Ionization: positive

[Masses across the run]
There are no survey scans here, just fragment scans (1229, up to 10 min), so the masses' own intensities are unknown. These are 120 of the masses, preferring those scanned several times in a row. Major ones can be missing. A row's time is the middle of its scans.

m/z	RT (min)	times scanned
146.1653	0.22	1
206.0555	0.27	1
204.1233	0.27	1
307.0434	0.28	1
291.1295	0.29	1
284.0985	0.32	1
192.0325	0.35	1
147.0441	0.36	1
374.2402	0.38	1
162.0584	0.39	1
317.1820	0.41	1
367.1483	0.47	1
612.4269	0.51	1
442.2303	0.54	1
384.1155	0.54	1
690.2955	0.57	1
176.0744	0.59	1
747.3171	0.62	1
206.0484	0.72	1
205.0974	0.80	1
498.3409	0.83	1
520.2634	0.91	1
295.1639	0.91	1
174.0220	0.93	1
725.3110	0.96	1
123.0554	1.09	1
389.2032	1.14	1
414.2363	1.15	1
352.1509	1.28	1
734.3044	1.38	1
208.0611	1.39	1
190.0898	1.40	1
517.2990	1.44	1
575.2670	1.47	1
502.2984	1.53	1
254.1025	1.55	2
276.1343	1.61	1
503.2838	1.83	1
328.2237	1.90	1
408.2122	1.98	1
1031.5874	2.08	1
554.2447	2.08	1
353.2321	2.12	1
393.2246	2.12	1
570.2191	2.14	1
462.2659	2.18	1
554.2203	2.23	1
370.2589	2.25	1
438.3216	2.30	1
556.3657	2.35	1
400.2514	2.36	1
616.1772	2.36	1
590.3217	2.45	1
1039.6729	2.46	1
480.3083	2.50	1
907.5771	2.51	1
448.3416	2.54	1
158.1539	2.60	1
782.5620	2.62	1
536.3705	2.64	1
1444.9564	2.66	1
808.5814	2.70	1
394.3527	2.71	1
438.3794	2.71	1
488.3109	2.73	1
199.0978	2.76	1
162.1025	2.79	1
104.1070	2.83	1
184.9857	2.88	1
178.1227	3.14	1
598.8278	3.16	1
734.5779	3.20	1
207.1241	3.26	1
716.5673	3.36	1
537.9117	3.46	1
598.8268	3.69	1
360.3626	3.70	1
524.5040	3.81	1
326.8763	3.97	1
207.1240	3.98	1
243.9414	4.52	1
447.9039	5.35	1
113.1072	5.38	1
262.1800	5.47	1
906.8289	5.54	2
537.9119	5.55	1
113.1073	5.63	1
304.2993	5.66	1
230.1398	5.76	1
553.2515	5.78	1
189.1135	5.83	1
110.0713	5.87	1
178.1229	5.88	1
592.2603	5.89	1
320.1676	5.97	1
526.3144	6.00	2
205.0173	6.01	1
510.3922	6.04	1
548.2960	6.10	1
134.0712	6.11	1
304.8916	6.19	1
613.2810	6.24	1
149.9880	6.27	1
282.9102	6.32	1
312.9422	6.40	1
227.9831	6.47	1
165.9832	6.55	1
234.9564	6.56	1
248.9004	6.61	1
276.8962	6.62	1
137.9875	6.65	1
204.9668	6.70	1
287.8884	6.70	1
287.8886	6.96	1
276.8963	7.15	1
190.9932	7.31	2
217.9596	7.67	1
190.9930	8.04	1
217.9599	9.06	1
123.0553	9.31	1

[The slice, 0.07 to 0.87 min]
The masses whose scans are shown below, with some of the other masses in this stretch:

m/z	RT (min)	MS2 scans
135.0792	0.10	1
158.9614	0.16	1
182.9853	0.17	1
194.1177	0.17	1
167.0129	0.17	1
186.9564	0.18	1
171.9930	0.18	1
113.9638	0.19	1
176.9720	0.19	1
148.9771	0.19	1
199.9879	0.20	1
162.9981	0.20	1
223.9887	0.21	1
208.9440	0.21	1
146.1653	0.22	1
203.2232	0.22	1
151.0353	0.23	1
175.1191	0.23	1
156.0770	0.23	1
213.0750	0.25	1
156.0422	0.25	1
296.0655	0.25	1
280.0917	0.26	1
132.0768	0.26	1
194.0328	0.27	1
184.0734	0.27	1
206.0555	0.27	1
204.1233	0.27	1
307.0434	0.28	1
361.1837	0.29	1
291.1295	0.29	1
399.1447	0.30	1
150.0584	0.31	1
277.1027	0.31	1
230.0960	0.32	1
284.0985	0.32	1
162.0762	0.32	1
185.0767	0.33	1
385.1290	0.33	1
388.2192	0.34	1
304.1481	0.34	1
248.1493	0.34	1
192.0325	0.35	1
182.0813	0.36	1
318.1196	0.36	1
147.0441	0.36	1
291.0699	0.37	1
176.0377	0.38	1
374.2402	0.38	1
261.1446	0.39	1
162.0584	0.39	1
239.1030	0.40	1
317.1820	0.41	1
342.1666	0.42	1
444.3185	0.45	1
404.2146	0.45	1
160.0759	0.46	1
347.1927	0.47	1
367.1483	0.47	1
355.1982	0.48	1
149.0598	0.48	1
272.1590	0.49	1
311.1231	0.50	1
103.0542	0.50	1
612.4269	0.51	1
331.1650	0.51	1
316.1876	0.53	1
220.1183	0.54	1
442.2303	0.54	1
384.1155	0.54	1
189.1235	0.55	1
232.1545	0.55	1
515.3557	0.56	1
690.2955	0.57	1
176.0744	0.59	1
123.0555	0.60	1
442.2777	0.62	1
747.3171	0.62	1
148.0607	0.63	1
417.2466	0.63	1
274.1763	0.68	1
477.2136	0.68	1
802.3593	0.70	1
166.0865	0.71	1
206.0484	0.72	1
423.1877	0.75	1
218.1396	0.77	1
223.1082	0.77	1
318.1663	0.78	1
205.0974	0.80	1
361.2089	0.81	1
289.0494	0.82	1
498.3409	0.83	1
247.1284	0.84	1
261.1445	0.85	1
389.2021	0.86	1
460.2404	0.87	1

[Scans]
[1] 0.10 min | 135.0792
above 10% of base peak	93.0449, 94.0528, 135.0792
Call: Likely inorganic or metal-containing ion. This scan alone may not settle the call. Confidence 0.74.

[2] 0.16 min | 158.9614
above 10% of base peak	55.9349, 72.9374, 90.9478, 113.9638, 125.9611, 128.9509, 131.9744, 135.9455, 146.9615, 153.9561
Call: Likely salt cluster ion. Confidence 0.80.

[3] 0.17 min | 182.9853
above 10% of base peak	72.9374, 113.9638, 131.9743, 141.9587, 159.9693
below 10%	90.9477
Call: Likely inorganic or metal-containing ion. Confidence 0.80.

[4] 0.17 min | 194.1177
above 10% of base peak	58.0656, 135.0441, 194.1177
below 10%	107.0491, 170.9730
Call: Neutral losses: C3H9N to 135.0441. Tentatively (4-carboxyphenyl)methyl-trimethylazanium, C[N+](C)(C)Cc1ccc(C(=O)O)cc1 (C11H16NO2, [M]+). Confidence 0.57.
Possible structures for C11H16NO2 [M]+ (probability): (4-carboxyphenyl)methyl-trimethylazanium, C[N+](C)(C)Cc1ccc(C(=O)O)cc1 0.57 | (3-carboxyphenyl)methyl-trimethylazanium, C[N+](C)(C)Cc1cccc(C(=O)O)c1 0.06 | other 0.37

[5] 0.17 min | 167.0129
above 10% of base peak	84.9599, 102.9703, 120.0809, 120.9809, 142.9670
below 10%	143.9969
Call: Reads as calcium adduct ion (CaC5H7N2O2+). Confidence 0.86.

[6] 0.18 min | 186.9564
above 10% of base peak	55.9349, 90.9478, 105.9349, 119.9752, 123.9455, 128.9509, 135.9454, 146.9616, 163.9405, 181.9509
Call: Likely inorganic or metal-containing ion. Confidence 0.80.

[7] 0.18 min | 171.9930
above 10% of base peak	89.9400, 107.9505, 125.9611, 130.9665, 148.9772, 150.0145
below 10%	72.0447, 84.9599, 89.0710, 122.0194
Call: Likely inorganic or metal-containing ion. Confidence 0.80.

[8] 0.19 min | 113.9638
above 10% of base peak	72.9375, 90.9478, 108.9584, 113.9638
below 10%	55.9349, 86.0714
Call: Reads as iron adduct ion (FeC2H4NO+). Confidence 0.97.

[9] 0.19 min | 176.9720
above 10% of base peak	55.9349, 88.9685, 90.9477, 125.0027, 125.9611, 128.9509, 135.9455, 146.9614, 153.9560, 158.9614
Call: Likely inorganic or metal-containing ion. Confidence 0.80.

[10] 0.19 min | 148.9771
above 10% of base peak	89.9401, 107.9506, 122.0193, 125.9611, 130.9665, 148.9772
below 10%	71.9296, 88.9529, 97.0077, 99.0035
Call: Reads as iron adduct ion (FeC2H7NO3+). Confidence 0.97.

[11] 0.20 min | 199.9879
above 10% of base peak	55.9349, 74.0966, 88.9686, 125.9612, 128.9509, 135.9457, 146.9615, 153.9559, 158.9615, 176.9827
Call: Likely inorganic or metal-containing ion. Confidence 0.80.

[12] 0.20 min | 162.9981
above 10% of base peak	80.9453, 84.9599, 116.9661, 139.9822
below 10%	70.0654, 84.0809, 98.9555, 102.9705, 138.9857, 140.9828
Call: Likely inorganic or metal-containing ion. This scan alone may not settle the call. Confidence 0.78.

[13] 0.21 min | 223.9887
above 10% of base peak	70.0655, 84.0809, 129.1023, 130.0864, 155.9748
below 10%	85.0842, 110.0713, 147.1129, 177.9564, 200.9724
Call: Likely inorganic or metal-containing ion. This scan alone may not settle the call. Confidence 0.78.

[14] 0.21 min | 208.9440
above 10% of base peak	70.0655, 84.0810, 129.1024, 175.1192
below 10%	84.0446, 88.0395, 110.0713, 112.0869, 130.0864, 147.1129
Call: Likely inorganic or metal-containing ion. This scan alone may not settle the call. Confidence 0.78.

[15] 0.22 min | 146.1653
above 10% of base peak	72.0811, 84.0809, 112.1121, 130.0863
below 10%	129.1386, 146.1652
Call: Assigned product ions: 129.1386 C7H17N2+, 72.0811 C4H10N+. spermidine, NCCCCNCCCN; C7H19N3, [M+H]+. No standard was run. Much of the strong signal is not assigned to this ion.

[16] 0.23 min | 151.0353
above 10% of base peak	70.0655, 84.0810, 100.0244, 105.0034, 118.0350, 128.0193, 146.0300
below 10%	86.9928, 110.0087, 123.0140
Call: Reads as magnesium adduct ion (MgC5H7N2O2+). Confidence 0.79.

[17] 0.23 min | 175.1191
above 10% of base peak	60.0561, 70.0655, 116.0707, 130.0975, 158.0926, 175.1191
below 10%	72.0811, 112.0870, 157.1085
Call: C6H14N4O2, seen as [M+H]+. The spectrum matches Arginine, N=C(N)NCCCC(N)C(=O)O (MSI level 2).

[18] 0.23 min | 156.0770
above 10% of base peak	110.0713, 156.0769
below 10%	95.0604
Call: histidine, NC(Cc1c[nH]cn1)C(=O)O; C6H9N3O2, [M+H]+. No standard was run. Confidence 0.91. Class: Carboxylic acids and derivatives.
Possible structures for C6H9N3O2 [M+H]+ (probability): histidine, NC(Cc1c[nH]cn1)C(=O)O 0.91 | other 0.09

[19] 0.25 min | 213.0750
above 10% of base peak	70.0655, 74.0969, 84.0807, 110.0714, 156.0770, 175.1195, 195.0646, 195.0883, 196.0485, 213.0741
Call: Elutes with scan 17, and together they fit one molecule, C6H14N4O2, as [M+H]+ there and [M+K]+ here. Neutral losses: NH3 to 196.0485, H2O to 195.0646. Tentatively Arginine, NC(N)=NCCCC(N)C(=O)O or a related isomer (C6H14N4O2, [M+K]+). Confidence 0.54. Class: Carboxylic acids and derivatives. This scan alone may not settle the call.
Possible structures for C6H14N4O2 [M+K]+ (probability): Arginine, NC(N)=NCCCC(N)C(=O)O 0.30 | other 0.70

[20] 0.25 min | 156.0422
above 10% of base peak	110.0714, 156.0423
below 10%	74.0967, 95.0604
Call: Likely inorganic or metal-containing ion. This scan alone may not settle the call. Confidence 0.77.

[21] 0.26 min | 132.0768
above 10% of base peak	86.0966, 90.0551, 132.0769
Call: [M+H]+ of C4H9N3O2, probably Creatine, CN(CC(=O)O)C(=N)N. Confidence 0.89.
Possible structures for C4H9N3O2 [M+H]+ (probability): Creatine, CN(CC(=O)O)C(=N)N 0.89 | other 0.11

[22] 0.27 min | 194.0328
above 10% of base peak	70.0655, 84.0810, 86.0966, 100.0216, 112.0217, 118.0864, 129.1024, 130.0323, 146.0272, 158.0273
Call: Comes out with scan 18, and together they fit one molecule, C6H9N3O2, as [M+H]+ there and [M+K]+ here. Going by this scan only: Unknown.

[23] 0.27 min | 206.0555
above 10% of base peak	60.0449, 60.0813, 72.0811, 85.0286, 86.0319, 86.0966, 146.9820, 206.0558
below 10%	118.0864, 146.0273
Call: Neutral losses: C3H9N to 146.9820. Tentatively Phosphocholine, C[N+](C)(C)CCOP(=O)([O-])O (C5H14NO4P, [M+Na]+). Confidence 0.65.
Possible structures for C5H14NO4P [M+Na]+ (probability): Phosphocholine, C[N+](C)(C)CCOP(=O)([O-])O 0.65 | other 0.35

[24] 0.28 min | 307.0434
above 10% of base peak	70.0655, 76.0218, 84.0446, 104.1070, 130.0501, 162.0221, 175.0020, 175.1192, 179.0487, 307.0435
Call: Neutral losses: C5H8O4 to 175.0020. Small ions: 130.0501 C5H8NO3+, 104.1070 C5H14NO+, 84.0446 C4H6NO+, 70.0655 C4H8N+. Often a marker: 104.1070 (choline), 84.0446 (glutamate or glutamine fragment), 70.0655 (proline immonium); isomers are possible.

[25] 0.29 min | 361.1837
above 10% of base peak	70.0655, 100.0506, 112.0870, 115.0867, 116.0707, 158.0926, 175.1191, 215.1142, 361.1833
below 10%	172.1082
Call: Tentative composition C13H25N6O6+. Confidence 0.69.

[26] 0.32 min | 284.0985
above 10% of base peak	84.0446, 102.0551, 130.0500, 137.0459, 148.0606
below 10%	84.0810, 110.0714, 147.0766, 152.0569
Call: C10H14N5O5+; most likely C10H13N5O5 as [M+H]+. No structure assigned. This scan alone may not settle the call. Confidence 0.70.
Possible structures for C10H13N5O5 [M+H]+ (probability): Crotonoside, Nc1nc(O)nc2c1ncn2C1OC(CO)C(O)C1O 0.10 | Guanosine, Nc1nc2c(ncn2C2OC(CO)C(O)C2O)c(=O)[nH]1 0.04 | 7-beta-Ribofuranosylguanine, Nc1nc2ncn(C3OC(CO)C(O)C3O)c2c(=O)[nH]1 0.04 | other 0.82

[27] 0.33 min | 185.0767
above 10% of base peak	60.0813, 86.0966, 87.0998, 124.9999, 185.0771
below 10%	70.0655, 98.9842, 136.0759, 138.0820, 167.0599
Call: Ion formula C5H15NO4P+; adduct and structure open. The selected precursor is its M+1 isotope peak. Confidence 0.98.

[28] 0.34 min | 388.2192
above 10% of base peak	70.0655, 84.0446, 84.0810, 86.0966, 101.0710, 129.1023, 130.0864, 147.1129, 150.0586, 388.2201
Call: Tentative composition C16H30N5O6+. Another ion of the same compound would help confirm this. Confidence 0.82.

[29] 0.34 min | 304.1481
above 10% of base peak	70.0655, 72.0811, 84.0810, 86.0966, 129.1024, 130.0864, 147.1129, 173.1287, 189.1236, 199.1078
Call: Assigned product ions: 147.1129 C6H15N2O2+, 130.0864 C6H12NO2+, 129.1024 C6H13N2O+, 84.0810 C5H10N+, 72.0811 C4H10N+, 70.0655 C4H8N+. Tentative composition C12H22N3O6+. Confidence 0.79.

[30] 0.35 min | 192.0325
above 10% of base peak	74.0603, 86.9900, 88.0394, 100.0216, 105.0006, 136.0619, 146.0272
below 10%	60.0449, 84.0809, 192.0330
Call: C6H10NO4S+; most likely C6H9NO4S as [M+H]+. No structure assigned. Confidence 0.92.
Possible structures for C6H9NO4S [M+H]+ (probability): 2-methyl-1,3-thiazolidine-2,4-dicarboxylic acid, CC1(C(=O)O)NC(C(=O)O)CS1 0.30 | 2-(carboxymethyl)-1,3-thiazolidine-4-carboxylic acid, O=C(O)CC1NC(C(=O)O)CS1 0.12 | thiomorpholine-3,5-dicarboxylic acid, O=C(O)C1CSCC(C(=O)O)N1 0.09 | thiomorpholine-2,5-dicarboxylic acid, O=C(O)C1CSC(C(=O)O)CN1 0.05 | other 0.44

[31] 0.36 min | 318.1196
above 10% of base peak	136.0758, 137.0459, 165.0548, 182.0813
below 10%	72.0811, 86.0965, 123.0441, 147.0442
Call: Small ions: 137.0459 C5H5N4O+, 136.0758 C8H10NO+, 123.0441 C7H7O2+, 72.0811 C4H10N+. Often a marker: 136.0758 (tyrosine immonium); isomers are possible. Candidate ion formulas, none certain: C14H16N5O4+, score 0.39; C14H24NO3S2+, score 0.21.

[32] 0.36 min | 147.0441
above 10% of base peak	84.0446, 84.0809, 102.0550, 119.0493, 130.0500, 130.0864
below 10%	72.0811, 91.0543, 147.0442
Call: Neutral losses: CO to 119.0493. Small ions: 91.0543 C7H7+, 84.0809 C5H10N+, 84.0446 C4H6NO+, 72.0811 C4H10N+. Often a marker: 84.0809 (lysine or pipecolate immonium), 84.0446 (glutamate or glutamine fragment); isomers are possible.

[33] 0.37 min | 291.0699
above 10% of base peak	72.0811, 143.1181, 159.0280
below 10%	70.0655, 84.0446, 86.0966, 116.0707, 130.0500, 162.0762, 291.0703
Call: Neutral losses: C5H8O4 to 159.0280. [M+Na]+ of C10H12N4O5, probably Inosine, O=c1nc[nH]c2c1ncn2C1OC(CO)C(O)C1O. Confidence 0.70.
Possible structures for C10H12N4O5 [M+Na]+ (probability): Inosine, O=c1nc[nH]c2c1ncn2C1OC(CO)C(O)C1O 0.70 | Allopurinol riboside, OCC1OC(n2ncc3c(O)ncnc32)C(O)C1O 0.06 | other 0.24

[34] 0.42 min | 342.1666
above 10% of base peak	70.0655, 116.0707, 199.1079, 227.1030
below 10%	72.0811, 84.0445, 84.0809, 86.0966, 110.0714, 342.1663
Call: Likely Pro-Glu-Pro, O=C(O)CCC(NC(=O)C1CCCN1)C(=O)N1CCCC1C(=O)O or a close isomer (C15H23N3O6, [M+H]+). Confidence 0.73. Class: Polypeptides.

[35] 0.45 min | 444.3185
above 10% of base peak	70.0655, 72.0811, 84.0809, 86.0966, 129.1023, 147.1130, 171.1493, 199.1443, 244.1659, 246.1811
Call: Small ions: 147.1130 C6H15N2O2+, 129.1023 C6H13N2O+, 84.0809 C5H10N+, 72.0811 C4H10N+, 70.0655 C4H8N+. Often a marker: 84.0809 (lysine or pipecolate immonium), 70.0655 (proline immonium); isomers are possible. Candidate ion formulas, none certain: C21H42N5O5+, score 0.24.

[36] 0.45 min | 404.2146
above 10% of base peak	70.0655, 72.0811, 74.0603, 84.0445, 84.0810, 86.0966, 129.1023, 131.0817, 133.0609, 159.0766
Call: Small ions: 129.1023 C6H13N2O+, 86.0966 C5H12N+, 84.0810 C5H10N+, 72.0811 C4H10N+, 70.0655 C4H8N+. Often a marker: 86.0966 (leucine or isoleucine immonium), 84.0810 (lysine or pipecolate immonium), 70.0655 (proline immonium); isomers are possible.

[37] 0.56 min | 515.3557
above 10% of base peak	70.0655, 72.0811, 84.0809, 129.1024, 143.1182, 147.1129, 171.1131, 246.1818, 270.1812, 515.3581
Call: Fragments: 270.1812 C13H24N3O3+, 171.1131 C8H15N2O2+, 147.1129 C6H15N2O2+, 143.1182 C7H15N2O+, 129.1024 C6H13N2O+, 72.0811 C4H10N+. C24H47N6O6+; most likely C24H46N6O6 as [M+H]+. No structure assigned. Confidence 0.99. Class: Polypeptides.
Possible structures for C24H46N6O6 [M+H]+ (probability): CC(N)C(=O)NC(C(=O)NC(C(=O)NC(C(=O)NC(CCCCN)C(=O)O)C(C)C)C(C)C)C(C)C (in silico) 0.18 | other 0.82

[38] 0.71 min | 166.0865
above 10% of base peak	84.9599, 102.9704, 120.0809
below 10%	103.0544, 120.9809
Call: Ion formula C9H12NO2+; adduct and structure open. Possibly formed in the source. Confidence 1.00.

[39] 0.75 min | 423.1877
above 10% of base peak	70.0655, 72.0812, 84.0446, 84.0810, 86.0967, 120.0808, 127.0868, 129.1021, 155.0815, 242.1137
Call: C19H27N4O7+; most likely C19H26N4O7 as [M+H]+. No structure assigned. Confidence 0.98.
Possible structures for C19H26N4O7 [M+H]+ (probability): NCC(=O)N1CCCC1C(=O)NC(CO)C(=O)NC(Cc1ccc(O)cc1)C(=O)O (in silico) 0.13 | NCC(=O)N1CCCC1C(=O)NC(Cc1ccc(O)cc1)C(=O)NC(CO)C(=O)O (in silico) 0.03 | O=C(CNC(=O)C1CCCN1)NC(CO)C(=O)NC(Cc1ccc(O)cc1)C(=O)O (in silico) 0.03 | other 0.81

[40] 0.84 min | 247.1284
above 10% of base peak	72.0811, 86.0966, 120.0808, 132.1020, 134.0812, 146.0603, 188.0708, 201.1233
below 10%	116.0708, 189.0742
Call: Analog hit: gamma-Glutamyl-2-aminobutyric acid | CCC(NC(=O)CCC(N)C(=O)O)C(=O)O | [M+H]+ | delta +14.0157 | +CH2. 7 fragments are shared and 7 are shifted. That gives C10H18N2O5 ([M+H]+). The scaffold is a hypothesis.

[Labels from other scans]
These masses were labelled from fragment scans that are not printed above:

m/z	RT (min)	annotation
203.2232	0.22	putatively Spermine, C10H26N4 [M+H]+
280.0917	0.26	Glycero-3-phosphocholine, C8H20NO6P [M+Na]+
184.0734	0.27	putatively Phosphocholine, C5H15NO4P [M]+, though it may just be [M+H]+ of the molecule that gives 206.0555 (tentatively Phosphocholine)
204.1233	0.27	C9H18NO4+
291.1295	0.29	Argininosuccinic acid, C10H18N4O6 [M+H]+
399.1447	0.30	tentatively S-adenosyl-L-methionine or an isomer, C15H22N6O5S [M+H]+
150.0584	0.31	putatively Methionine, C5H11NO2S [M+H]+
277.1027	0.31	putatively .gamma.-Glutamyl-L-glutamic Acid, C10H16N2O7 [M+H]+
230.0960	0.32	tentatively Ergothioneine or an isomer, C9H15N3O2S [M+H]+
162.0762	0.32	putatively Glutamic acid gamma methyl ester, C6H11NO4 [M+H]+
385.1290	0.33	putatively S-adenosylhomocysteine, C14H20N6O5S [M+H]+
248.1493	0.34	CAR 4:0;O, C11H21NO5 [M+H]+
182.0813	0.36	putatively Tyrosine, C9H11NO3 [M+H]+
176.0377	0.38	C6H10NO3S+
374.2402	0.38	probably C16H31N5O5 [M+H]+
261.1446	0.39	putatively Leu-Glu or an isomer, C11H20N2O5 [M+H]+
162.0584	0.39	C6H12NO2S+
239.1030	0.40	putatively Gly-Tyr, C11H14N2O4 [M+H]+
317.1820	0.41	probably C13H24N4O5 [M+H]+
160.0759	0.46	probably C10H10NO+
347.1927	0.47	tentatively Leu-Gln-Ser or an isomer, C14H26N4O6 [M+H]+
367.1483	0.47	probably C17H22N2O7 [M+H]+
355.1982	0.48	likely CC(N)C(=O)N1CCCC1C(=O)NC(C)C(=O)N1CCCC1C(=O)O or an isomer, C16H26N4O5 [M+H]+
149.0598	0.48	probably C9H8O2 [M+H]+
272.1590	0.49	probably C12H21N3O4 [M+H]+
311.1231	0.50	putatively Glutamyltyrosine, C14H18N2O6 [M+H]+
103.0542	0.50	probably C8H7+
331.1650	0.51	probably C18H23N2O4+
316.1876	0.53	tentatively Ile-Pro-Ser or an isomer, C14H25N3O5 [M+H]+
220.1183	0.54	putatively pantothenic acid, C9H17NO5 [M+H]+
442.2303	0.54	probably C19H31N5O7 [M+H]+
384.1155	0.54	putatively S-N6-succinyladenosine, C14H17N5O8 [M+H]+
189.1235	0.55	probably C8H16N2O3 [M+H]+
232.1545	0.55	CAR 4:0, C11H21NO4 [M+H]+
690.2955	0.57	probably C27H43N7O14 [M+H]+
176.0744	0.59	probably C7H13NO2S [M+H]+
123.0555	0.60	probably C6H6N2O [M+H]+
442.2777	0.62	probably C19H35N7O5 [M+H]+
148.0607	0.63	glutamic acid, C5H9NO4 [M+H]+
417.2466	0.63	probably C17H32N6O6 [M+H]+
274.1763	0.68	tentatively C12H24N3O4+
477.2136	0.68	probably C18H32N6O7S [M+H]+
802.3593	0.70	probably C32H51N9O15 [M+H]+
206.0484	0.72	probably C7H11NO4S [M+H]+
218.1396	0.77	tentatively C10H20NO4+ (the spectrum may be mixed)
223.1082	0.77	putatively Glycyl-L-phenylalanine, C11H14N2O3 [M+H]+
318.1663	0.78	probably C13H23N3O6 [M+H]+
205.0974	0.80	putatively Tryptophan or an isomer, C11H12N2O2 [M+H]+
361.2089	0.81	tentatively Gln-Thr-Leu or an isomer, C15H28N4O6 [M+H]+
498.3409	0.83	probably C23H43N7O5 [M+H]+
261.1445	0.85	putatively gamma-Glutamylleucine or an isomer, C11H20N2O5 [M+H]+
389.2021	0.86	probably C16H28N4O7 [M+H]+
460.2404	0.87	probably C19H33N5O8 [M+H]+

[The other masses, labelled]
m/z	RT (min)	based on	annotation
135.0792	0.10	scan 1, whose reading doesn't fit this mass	not assigned
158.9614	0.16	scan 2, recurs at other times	probably a salt cluster ion (perhaps background, or a peak's tail)
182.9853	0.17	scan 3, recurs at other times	probably an inorganic or metal-containing ion (perhaps background, or a peak's tail)
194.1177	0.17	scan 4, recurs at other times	tentatively (4-carboxyphenyl)methyl-trimethylazanium, C11H16NO2 [M]+, usually a lab contaminant (perhaps background, or a peak's tail)
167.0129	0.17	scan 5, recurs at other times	probably a calcium adduct ion (perhaps background, or a peak's tail)
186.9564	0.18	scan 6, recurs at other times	probably an inorganic or metal-containing ion (perhaps background, or a peak's tail)
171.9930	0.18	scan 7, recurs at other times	probably an inorganic or metal-containing ion (perhaps background, or a peak's tail)
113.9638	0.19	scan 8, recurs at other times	probably an iron adduct ion (perhaps background, or a peak's tail)
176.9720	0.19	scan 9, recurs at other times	probably an inorganic or metal-containing ion (perhaps background, or a peak's tail)
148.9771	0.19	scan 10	probably an iron adduct ion
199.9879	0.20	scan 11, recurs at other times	probably an inorganic or metal-containing ion (perhaps background, or a peak's tail)
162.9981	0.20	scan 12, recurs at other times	probably an inorganic or metal-containing ion (perhaps background, or a peak's tail)
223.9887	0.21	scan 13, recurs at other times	probably an inorganic or metal-containing ion (perhaps background, or a peak's tail)
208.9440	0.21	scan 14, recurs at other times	probably an inorganic or metal-containing ion (perhaps background, or a peak's tail)
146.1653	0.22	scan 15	likely spermidine, C7H19N3 [M+H]+ (the spectrum may be mixed)
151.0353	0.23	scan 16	probably a magnesium adduct ion
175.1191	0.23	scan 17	putatively Arginine, C6H14N4O2 [M+H]+
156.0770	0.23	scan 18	histidine, C6H9N3O2 [M+H]+
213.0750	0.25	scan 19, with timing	probably [M+K]+ of the molecule that gives 175.1191 (putatively Arginine)
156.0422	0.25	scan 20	probably an inorganic or metal-containing ion
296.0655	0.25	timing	probably [M+K]+ of the molecule that gives 280.0917 (Glycero-3-phosphocholine)
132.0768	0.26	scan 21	likely Creatine, C4H9N3O2 [M+H]+
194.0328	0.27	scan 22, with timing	probably [M+K]+ of the molecule that gives 156.0770 (histidine)
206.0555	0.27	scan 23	tentatively Phosphocholine, C5H14NO4P [M+Na]+
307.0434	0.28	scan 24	not assigned
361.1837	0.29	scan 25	tentatively C13H25N6O6+
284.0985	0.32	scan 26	probably C10H13N5O5 [M+H]+
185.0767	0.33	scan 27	perhaps an isotope peak of C5H15NO4P+
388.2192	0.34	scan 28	tentatively C16H30N5O6+
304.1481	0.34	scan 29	tentatively C12H22N3O6+
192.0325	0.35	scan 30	probably C6H9NO4S [M+H]+
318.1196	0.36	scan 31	not assigned
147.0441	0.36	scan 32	not assigned
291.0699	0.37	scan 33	likely Inosine, C10H12N4O5 [M+Na]+
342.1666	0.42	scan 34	likely Pro-Glu-Pro or an isomer, C15H23N3O6 [M+H]+
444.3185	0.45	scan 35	not assigned
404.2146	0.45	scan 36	not assigned
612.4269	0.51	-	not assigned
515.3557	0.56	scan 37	probably C24H46N6O6 [M+H]+
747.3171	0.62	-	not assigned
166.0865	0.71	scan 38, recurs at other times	C9H12NO2+ (perhaps background, or a peak's tail)
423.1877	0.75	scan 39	probably C19H26N4O7 [M+H]+
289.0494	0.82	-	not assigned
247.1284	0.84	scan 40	probably C10H18N2O5 [M+H]+

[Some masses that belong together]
- At 0.23 min, 2 masses probably come from one molecule, putatively Arginine (C6H14N4O2): 175.1191 [M+H]+ and 213.0750 [M+K]+.
- At 0.23 min, 2 masses probably come from one molecule, histidine (C6H9N3O2): 156.0770 [M+H]+ and 194.0328 [M+K]+.
- At 0.26 min, 2 masses probably come from one molecule, Glycero-3-phosphocholine (C8H20NO6P): 280.0917 [M+Na]+ and 296.0655 [M+K]+.